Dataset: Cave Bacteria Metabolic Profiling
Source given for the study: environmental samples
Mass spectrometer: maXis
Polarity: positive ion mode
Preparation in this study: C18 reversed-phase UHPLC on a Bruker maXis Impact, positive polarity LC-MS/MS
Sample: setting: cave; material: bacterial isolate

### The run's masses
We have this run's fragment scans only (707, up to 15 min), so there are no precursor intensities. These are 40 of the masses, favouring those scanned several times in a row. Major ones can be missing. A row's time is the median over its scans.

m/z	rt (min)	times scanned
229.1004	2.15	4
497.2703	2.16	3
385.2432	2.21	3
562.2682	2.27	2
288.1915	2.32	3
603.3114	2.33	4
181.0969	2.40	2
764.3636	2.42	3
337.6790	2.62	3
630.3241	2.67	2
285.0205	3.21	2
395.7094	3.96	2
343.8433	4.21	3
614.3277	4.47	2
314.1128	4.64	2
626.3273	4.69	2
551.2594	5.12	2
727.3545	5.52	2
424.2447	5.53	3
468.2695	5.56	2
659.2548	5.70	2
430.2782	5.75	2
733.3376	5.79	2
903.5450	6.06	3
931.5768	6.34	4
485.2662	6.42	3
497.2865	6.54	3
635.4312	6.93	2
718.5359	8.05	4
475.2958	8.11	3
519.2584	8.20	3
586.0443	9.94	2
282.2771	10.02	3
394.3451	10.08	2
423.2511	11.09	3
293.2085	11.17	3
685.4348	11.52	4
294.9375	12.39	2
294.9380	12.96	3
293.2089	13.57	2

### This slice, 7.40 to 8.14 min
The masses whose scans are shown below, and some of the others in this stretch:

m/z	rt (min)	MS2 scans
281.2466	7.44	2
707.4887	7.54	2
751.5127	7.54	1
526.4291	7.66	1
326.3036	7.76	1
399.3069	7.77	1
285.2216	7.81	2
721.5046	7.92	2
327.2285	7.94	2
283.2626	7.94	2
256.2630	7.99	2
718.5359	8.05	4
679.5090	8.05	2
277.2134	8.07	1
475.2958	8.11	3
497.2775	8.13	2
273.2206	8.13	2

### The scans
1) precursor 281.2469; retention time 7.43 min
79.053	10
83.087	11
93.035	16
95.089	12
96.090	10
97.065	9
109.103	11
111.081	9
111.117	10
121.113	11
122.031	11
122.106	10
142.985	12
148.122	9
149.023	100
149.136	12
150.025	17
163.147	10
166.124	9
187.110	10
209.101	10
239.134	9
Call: Best ion formula, uncertain: C18H33O2+. This scan alone may not settle the call. Much of the strong signal is not assigned to this ion.

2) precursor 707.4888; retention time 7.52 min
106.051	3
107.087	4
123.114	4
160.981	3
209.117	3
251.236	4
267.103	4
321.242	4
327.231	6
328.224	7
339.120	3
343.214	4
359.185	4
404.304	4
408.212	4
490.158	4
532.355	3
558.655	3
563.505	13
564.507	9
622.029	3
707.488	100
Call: By mass alone: 107.087 C8H11+.

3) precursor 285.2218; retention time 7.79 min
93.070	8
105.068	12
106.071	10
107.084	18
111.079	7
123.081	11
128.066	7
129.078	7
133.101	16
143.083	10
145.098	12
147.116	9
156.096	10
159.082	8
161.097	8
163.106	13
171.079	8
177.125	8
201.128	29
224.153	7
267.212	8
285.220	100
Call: Best ion formula, uncertain: C20H29O+. Estimated probability 0.87.
Structure candidates for C20H28O [M+H]+, most likely first:
- 0.07 Delanterone, CC1CC(=O)C=C2CCC3C4CC=CC4(C)CCC3C21C
- 0.04 3,4-didehydro retinol, CC(C=CC1=C(C)C=CCC1(C)C)=CC=CC(C)=CCO
- 0.89 not listed
Peaks:
- m/z 285.220 precursor
- m/z 267.212 C20H27+ (loss of H2O)
- m/z 201.128 C14H17O+ (loss of C6H12)
- m/z 171.079 C12H11O+
- m/z 161.097 C11H13O+
- m/z 159.082 C11H11O+
- m/z 147.116 C11H15+
- m/z 133.101 C10H13+
- m/z 123.081 C8H11O+
- m/z 111.079 C7H11O+
- m/z 107.084 C8H11+
- m/z 105.068 C8H9+
- m/z 93.070 C7H9+

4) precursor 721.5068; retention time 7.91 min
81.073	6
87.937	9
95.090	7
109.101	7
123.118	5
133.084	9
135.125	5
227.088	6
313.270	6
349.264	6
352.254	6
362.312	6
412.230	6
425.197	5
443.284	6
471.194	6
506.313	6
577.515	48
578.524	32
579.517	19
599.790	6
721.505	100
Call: Best ion formula, uncertain: C38H74O10P+.
Peaks:
- m/z 721.505 precursor
- m/z 425.197 C18H34O9P+
- m/z 313.270 C19H37O3+
- m/z 227.088 C18H11+
- m/z 123.118 C9H15+
- m/z 109.101 C8H13+

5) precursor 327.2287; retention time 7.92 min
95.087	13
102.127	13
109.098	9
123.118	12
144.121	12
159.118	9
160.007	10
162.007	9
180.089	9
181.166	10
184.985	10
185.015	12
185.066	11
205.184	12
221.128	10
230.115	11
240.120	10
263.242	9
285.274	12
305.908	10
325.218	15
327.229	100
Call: The ion is C20H32NaO2+. This ion alone may not settle the call.

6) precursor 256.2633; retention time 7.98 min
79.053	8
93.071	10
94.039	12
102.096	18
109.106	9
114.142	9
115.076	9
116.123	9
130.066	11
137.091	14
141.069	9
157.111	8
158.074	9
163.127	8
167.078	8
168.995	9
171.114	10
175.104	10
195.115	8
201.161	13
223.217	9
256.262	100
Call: Best ion formula, uncertain: C16H34NO+. This scan alone may not settle the call.

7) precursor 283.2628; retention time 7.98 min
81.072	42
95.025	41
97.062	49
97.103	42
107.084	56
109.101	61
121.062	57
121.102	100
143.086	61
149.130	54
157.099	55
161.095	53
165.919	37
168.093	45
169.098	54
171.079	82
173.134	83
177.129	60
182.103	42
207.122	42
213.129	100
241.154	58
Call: The ion is C18H35O2+. This scan alone may not settle the call. Much of the strong signal is not assigned to this ion.

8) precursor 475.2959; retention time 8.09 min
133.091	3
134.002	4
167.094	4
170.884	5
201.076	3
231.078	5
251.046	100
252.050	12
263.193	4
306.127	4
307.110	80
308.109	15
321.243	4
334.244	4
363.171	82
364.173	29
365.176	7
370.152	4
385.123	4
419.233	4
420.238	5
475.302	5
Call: [M+H]+ of C28H43O4P; best candidate, uncertain: bis(2,4-ditert-butylphenyl) hydrogen phosphate, CC(C)(C)c1ccc(OP(=O)(O)Oc2ccc(C(C)(C)C)cc2C(C)(C)C)c(C(C)(C)C)c1. Estimated probability 0.53. Class: Organic phosphoric acids and derivatives.
Structure candidates for C28H43O4P [M+H]+, most likely first:
- 0.53 bis(2,4-ditert-butylphenyl) hydrogen phosphate, CC(C)(C)c1ccc(OP(=O)(O)Oc2ccc(C(C)(C)C)cc2C(C)(C)C)c(C(C)(C)C)c1
- 0.47 not listed
Peaks:
- m/z 475.302 precursor
- m/z 419.233 C24H36O4P+ (loss of C4H8)
- m/z 363.171 C20H28O4P+
- m/z 307.110 C16H20O4P+
- m/z 251.046 C12H12O4P+
- m/z 231.078 C10H16O4P+

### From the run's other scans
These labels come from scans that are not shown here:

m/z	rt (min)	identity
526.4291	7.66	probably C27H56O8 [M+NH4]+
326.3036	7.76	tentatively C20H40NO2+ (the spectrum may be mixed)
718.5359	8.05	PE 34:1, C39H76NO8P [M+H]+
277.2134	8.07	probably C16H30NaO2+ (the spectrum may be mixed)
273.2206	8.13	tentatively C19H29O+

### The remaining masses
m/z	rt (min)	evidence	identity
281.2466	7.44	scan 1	tentatively C18H33O2+ (the spectrum may be mixed)
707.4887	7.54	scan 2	unknown
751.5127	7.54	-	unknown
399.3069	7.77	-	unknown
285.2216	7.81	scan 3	tentatively C20H29O+
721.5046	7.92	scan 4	tentatively C38H74O10P+
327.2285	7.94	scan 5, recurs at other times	probably C20H32NaO2+ (perhaps background, or a peak's tail)
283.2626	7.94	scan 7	probably C18H35O2+ (the spectrum may be mixed)
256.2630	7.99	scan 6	tentatively C16H34NO+
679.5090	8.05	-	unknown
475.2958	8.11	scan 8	tentatively bis(2,4-ditert-butylphenyl) hydrogen phosphate, C28H43O4P [M+H]+, usually a lab contaminant
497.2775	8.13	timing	probably [M+Na]+ of the molecule that gives 475.2958 (C28H43O4P), usually a lab contaminant

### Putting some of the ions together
- At 8.11 min, 2 masses probably come from one molecule, tentatively bis(2,4-ditert-butylphenyl) hydrogen phosphate (C28H43O4P), usually a lab contaminant: 475.2958 [M+H]+ and 497.2775 [M+Na]+.